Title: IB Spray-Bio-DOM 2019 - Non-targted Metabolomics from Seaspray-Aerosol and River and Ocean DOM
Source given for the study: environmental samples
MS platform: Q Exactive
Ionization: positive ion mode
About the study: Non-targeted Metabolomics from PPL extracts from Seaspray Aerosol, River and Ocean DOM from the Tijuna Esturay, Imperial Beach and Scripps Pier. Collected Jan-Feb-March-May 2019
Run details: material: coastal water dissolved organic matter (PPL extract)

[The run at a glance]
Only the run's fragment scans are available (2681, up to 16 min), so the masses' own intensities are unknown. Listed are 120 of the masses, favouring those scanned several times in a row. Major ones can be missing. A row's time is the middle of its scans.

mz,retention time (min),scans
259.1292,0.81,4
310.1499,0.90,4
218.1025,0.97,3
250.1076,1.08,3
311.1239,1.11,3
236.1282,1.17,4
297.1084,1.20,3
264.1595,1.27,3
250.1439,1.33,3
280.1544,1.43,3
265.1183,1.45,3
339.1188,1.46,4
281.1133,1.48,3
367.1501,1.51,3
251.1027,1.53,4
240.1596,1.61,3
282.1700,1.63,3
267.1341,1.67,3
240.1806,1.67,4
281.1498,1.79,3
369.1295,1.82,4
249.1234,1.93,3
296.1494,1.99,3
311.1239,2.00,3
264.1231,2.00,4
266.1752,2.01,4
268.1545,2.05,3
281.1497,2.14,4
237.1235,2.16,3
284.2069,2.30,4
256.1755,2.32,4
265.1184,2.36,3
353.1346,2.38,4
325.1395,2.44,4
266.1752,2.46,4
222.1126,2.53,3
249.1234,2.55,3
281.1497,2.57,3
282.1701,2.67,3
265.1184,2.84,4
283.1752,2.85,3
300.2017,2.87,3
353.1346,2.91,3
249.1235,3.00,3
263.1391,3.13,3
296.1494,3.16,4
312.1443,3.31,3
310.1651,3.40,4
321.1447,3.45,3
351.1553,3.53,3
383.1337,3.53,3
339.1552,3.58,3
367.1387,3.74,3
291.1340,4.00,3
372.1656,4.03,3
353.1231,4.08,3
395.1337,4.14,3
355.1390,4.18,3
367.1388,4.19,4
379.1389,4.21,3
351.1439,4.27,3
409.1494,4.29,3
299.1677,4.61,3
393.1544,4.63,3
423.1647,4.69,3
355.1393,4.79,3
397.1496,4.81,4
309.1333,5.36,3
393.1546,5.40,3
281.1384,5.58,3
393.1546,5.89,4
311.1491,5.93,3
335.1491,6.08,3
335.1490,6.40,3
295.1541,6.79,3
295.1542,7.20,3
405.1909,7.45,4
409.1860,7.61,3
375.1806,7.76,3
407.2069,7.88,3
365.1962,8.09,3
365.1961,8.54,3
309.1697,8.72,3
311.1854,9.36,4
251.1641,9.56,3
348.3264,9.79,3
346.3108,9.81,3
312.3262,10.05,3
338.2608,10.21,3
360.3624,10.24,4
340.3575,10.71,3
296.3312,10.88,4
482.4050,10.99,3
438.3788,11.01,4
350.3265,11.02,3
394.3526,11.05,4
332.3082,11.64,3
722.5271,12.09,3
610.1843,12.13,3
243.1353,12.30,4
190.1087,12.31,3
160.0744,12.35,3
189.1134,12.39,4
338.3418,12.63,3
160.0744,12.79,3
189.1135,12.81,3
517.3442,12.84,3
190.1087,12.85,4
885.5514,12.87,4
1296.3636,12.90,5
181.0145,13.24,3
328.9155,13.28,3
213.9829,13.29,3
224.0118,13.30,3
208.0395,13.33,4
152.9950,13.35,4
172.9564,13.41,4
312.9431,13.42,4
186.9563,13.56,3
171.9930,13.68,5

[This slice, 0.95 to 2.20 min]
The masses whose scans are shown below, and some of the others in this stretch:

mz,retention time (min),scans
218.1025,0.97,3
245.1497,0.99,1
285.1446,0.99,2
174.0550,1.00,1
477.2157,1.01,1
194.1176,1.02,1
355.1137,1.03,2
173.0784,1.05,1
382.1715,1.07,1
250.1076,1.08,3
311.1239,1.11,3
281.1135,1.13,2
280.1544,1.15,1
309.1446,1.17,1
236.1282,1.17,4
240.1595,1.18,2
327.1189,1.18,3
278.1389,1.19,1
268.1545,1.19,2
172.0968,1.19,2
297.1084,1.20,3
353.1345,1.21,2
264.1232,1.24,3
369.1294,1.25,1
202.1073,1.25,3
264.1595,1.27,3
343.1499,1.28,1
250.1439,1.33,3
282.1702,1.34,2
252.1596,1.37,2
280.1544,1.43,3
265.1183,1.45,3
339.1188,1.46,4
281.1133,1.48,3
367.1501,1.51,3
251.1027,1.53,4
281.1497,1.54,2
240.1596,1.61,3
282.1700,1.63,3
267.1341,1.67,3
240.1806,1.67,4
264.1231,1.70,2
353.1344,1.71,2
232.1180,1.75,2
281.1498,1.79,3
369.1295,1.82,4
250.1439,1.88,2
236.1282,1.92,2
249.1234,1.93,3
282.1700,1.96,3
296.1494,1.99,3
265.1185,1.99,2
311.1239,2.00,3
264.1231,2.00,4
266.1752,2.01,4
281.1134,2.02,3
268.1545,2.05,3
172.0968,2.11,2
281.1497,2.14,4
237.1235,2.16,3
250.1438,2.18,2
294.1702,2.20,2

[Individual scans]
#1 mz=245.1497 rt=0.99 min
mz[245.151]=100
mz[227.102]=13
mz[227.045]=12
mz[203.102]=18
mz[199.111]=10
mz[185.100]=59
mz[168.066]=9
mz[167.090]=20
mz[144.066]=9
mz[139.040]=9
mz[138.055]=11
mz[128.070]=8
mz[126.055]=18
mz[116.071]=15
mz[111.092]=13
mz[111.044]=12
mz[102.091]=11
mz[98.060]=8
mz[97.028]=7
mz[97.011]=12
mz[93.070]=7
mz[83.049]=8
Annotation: Precursor loses C3H6 to 203.102. Ion formula probably C11H21N2O4+. This ion alone may not settle the call.

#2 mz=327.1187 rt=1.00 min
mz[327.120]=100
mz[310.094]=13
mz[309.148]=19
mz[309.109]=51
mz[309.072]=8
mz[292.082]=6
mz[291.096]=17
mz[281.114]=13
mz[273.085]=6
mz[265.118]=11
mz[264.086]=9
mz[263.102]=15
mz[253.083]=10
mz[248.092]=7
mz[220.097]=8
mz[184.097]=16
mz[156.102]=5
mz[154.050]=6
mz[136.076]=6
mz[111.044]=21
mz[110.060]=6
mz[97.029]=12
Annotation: Precursor loses NH3 to 310.094, H2O to 309.109, CH2O2 to 281.114, CH2O2 + H2O to 263.102. Likely formula C14H18N2O7 ([M+H]+, ion C14H19N2O7+).

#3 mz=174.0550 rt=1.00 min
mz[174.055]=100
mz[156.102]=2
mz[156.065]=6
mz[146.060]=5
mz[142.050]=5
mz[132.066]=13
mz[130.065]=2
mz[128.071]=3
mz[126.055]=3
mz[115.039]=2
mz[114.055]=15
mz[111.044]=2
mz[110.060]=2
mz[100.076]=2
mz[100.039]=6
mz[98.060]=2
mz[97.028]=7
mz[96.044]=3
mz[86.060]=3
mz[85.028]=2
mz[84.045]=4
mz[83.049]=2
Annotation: Precursor loses CO to 146.060, CO2 to 130.065. Fragment formulas: 146.060 C9H8NO+, 130.065 C9H8N+, 97.028 C5H5O2+, 85.028 C4H5O2+. Likely formula C10H7NO2 ([M+H]+, ion C10H8NO2+).

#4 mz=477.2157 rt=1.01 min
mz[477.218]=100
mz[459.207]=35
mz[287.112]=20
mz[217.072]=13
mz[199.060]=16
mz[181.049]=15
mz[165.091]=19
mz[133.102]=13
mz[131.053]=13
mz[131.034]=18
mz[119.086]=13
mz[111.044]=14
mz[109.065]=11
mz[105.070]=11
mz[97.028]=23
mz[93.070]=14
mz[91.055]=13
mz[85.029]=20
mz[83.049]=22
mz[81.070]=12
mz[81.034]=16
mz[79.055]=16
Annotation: Small ions: 131.034 C5H7O4+, 97.028 C5H5O2+, 85.029 C4H5O2+, 83.049 C5H7O+, 79.055 C6H7+. Ranked ion formulas (unconfirmed): C17H34N4NaO10+, score 0.09; C23H33N4O5S+, score 0.09. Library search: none.

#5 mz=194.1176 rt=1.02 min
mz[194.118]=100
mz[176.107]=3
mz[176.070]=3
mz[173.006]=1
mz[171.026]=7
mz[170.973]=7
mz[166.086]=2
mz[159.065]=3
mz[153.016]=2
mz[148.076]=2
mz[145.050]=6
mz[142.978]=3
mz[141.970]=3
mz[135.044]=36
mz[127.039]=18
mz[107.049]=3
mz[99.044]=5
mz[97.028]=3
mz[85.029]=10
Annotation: Precursor loses C3H9N to 135.044. Small ions: 107.049 C7H7O+, 99.044 C5H7O2+, 97.028 C5H5O2+, 85.029 C4H5O2+. Formula: undetermined. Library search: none.

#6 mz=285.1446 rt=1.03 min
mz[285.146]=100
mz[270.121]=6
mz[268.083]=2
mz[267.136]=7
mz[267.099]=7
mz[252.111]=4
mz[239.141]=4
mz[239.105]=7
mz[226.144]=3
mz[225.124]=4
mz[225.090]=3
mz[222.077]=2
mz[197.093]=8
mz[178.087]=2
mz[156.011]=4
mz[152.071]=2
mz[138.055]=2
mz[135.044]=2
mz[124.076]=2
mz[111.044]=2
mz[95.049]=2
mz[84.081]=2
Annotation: Precursor loses C2H4O2 to 225.124. [M+H]+ of C13H20N2O5: Palythene, CC=CNC1=C(OC)C(=NCC(=O)O)CC(O)(CO)C1. Class: Carboxylic acids and derivatives. A better scan would help confirm this.
Possible structures for C13H20N2O5 [M+H]+ (probability): Palythene, CC=CNC1=C(OC)C(=NCC(=O)O)CC(O)(CO)C1: 0.92 | something else: 0.08

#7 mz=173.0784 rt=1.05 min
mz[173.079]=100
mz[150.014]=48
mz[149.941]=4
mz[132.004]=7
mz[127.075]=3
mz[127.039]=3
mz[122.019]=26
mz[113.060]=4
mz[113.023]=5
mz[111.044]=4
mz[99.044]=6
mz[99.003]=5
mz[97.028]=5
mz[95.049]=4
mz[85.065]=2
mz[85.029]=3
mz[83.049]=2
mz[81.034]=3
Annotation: Assigned ions: 113.060 C6H9O2+, 99.044 C5H7O2+, 95.049 C6H7O+. Ion formula probably C6H14NaO4+.

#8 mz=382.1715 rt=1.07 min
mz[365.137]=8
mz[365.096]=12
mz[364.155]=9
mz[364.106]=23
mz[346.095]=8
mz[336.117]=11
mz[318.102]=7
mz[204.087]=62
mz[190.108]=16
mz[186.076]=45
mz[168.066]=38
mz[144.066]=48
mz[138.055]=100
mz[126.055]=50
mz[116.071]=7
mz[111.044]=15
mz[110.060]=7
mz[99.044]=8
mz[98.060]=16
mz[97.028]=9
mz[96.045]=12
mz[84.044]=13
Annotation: Likely formula C15H27NO10 ([M+H]+, ion C15H28NO10+).

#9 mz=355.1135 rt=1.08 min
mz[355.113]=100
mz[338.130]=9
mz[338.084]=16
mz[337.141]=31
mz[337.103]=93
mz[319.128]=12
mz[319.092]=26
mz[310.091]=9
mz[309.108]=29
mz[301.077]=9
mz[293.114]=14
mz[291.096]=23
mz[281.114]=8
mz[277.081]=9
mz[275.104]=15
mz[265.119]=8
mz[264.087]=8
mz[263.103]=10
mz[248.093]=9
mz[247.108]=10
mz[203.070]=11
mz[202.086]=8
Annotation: Precursor loses H2O to 337.103, 2 H2O to 319.092, CH2O2 to 309.108. Fragments: 337.103 C15H17N2O7+, 319.092 C15H15N2O6+, 309.108 C14H17N2O6+, 293.114 C14H17N2O5+, 247.108 C13H15N2O3+, 203.070 C12H11O3+. Likely formula C15H18N2O8 ([M+H]+, ion C15H19N2O8+).

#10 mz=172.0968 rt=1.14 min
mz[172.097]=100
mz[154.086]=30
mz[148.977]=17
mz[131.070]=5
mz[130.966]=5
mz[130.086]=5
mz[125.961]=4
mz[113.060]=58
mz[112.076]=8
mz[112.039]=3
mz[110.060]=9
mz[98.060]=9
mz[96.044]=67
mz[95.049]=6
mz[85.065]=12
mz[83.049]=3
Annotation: Fragment formulas: 154.086 C8H12NO2+, 113.060 C6H9O2+, 96.044 C5H6NO+, 85.065 C5H9O+. The ion is C8H14NO3+.

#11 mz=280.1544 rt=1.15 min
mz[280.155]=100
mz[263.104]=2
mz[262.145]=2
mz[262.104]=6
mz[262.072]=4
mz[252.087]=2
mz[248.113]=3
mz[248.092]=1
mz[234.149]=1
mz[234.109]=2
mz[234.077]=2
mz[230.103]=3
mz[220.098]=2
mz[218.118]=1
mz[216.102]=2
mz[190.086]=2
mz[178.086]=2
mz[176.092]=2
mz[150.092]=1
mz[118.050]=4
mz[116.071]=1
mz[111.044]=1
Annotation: Precursor loses H2O to 262.145, CH2O2 to 234.149. Ion formula probably C15H22NO4+.

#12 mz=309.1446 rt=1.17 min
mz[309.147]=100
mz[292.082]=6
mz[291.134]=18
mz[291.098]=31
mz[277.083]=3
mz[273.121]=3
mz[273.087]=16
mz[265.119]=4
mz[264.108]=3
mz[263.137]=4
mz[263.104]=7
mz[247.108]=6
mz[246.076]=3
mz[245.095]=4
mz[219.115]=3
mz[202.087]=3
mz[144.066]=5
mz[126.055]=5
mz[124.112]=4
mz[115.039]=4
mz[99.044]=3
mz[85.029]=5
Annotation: Precursor loses H2O to 291.134. The ion is C15H21N2O5+. Possibly formed in the source.

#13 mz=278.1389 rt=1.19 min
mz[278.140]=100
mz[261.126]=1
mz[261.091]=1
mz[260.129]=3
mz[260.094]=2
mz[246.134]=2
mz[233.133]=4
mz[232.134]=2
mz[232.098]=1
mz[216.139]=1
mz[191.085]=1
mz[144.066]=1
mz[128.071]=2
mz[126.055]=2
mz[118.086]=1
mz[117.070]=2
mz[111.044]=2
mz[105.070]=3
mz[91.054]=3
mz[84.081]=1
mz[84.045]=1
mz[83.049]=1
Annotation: Precursor loses H2O to 260.129, CH2O2 to 232.134, C2H6O to 232.098. Ion formula probably C15H20NO4+.

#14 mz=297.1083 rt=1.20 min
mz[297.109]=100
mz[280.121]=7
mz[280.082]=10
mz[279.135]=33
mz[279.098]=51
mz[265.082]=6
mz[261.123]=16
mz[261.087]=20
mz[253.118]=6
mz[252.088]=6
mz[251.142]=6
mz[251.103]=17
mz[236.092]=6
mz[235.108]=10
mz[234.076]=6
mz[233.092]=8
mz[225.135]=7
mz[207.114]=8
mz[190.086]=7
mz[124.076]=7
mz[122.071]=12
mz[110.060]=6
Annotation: Peaks explained: 279.098 C13H15N2O5+, 261.087 C13H13N2O4+, 251.103 C12H15N2O4+. The ion is C13H17N2O6+.

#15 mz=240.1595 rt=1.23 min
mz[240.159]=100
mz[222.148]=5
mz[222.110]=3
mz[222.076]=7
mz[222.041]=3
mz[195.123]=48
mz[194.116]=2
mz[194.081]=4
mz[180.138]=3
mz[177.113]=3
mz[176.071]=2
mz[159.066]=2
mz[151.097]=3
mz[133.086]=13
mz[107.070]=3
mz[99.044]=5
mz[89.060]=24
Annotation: Ion formula probably C13H22NO3+. A better scan would help confirm this.

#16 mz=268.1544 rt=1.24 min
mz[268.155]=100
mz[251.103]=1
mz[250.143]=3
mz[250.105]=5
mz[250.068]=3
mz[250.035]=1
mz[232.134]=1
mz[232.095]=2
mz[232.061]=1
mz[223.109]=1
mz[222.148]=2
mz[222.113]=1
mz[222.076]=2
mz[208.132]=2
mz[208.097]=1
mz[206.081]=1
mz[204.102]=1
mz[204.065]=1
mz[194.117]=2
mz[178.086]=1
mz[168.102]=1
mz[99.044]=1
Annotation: Precursor loses H2O to 250.143, 2 H2O to 232.134, CH2O2 to 222.148, C2H6O to 222.113. The ion is C14H22NO4+. This ion alone may not settle the call.

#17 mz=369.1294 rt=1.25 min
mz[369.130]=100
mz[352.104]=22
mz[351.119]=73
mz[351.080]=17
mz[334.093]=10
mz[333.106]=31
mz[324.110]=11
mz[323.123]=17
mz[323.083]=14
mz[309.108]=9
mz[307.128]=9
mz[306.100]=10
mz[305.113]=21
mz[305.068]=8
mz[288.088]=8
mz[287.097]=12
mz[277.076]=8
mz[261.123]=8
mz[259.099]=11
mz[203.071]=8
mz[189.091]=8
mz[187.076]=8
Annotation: Precursor loses NH3 to 352.104, H2O to 351.119, H2O + NH3 to 334.093, CH2O2 + H2O to 305.113. The ion is C16H21N2O8+. A better scan would help confirm this.

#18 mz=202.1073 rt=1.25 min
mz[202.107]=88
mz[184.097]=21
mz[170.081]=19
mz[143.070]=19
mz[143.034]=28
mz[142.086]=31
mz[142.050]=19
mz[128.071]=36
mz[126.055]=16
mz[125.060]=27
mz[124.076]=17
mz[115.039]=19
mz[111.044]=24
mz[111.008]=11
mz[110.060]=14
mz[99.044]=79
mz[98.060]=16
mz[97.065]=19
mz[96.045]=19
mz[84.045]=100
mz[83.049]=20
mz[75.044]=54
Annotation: Assigned product ions: 99.044 C5H7O2+, 84.045 C4H6NO+. The ion is C9H16NO4+.

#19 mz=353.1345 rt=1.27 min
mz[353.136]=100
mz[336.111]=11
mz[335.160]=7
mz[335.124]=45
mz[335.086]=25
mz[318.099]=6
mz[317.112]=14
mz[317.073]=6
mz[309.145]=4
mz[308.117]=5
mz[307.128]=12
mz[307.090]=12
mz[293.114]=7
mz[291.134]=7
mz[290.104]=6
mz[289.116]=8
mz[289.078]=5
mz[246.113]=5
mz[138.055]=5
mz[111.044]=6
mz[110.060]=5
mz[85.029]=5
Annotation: Precursor loses H2O to 335.124, H2O + NH3 to 318.099, CH2O2 to 307.128, C2H4O2 to 293.114. Peaks explained: 335.124 C16H19N2O6+, 307.128 C15H19N2O5+, 293.114 C14H17N2O5+. Ion formula probably C16H21N2O7+.

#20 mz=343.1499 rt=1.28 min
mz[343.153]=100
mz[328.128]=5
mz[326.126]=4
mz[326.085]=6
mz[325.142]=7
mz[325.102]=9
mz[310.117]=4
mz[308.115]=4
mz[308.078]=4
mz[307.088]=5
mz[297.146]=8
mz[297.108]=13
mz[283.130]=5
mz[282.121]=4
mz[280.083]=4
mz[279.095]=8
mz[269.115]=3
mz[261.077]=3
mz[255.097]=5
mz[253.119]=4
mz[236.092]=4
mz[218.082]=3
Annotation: Precursor loses CH2O2 to 297.146, C2H6O to 297.108, C2H4O2 to 283.130. Formula: undetermined. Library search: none.

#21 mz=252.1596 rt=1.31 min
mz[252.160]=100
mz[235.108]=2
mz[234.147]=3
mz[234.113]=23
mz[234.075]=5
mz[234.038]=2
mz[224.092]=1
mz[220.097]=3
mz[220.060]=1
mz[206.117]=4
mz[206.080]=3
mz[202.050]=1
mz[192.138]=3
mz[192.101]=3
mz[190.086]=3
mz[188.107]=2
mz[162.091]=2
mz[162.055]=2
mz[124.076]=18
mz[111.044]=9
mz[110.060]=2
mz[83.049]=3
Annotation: Precursor loses C2H6O to 206.117, C2H4O2 to 192.138. Fragment formulas: 124.076 C7H10NO+, 111.044 C6H7O2+. Ion formula probably C14H22NO3+.

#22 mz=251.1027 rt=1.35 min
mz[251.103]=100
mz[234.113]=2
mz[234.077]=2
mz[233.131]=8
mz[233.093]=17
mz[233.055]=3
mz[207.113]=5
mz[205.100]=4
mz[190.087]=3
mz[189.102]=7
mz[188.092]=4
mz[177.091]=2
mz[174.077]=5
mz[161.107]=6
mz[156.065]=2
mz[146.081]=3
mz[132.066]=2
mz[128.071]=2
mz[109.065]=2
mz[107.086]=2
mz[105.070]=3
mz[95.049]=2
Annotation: Precursor loses NH3 to 234.077, H2O to 233.093, CO2 to 207.113. The ion is C12H15N2O4+.

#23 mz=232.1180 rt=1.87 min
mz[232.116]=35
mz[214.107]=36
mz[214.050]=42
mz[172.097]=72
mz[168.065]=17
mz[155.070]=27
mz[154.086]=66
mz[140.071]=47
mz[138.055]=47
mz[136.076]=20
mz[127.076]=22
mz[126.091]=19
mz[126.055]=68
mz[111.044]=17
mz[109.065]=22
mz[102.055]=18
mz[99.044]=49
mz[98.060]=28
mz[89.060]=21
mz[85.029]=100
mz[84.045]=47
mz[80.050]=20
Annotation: The ion is C10H18NO5+.

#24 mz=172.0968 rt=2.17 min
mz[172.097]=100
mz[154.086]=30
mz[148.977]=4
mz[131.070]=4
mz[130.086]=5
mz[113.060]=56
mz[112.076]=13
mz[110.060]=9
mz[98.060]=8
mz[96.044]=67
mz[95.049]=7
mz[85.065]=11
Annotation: The ion is C8H14NO3+.

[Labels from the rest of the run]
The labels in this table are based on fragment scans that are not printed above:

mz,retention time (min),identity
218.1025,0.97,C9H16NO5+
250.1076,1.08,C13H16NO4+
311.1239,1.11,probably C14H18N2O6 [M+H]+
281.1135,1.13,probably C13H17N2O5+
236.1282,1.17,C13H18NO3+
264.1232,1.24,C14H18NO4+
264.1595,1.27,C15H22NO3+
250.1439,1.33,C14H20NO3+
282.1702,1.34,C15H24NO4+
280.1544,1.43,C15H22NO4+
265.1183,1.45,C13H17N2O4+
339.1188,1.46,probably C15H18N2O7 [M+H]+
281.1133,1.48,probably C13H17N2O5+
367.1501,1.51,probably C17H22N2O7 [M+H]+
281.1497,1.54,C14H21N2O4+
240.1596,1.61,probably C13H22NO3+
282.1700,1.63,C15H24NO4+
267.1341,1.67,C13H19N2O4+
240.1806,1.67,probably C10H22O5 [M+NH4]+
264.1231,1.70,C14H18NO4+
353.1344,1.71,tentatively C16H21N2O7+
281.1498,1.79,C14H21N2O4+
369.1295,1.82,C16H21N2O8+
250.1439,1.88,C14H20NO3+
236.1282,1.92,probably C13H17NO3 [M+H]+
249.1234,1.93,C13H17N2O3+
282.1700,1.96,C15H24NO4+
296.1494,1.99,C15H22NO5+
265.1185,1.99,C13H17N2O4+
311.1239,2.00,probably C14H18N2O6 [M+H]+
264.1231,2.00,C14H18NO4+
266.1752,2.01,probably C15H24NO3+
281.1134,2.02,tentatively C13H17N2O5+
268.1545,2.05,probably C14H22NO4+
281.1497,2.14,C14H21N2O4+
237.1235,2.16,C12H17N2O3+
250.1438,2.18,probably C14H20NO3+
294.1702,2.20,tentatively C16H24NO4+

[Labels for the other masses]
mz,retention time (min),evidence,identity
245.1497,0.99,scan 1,tentatively C11H21N2O4+
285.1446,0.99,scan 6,"likely Palythene, C13H20N2O5 [M+H]+"
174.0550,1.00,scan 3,probably C10H7NO2 [M+H]+
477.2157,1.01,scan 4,not assigned
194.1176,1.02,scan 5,not assigned
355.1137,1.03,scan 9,probably C15H18N2O8 [M+H]+
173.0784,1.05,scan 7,tentatively C6H14NaO4+
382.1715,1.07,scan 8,probably C15H27NO10 [M+H]+
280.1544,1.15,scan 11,tentatively C15H22NO4+
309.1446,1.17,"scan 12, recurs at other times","probably C15H21N2O5+ (perhaps background, or a peak's tail)"
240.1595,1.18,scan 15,tentatively C13H22NO3+
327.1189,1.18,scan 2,probably C14H18N2O7 [M+H]+
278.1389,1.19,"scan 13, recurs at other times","tentatively C15H20NO4+ (perhaps background, or a peak's tail)"
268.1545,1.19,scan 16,probably C14H22NO4+
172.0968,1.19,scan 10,C8H14NO3+
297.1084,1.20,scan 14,C13H17N2O6+
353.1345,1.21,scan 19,tentatively C16H21N2O7+
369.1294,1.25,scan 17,probably C16H21N2O8+
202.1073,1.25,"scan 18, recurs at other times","C9H16NO4+ (perhaps background, or a peak's tail)"
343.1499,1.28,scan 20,not assigned
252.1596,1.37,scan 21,tentatively C14H22NO3+
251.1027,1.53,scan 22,C12H15N2O4+
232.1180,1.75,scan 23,C10H18NO5+
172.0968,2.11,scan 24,C8H14NO3+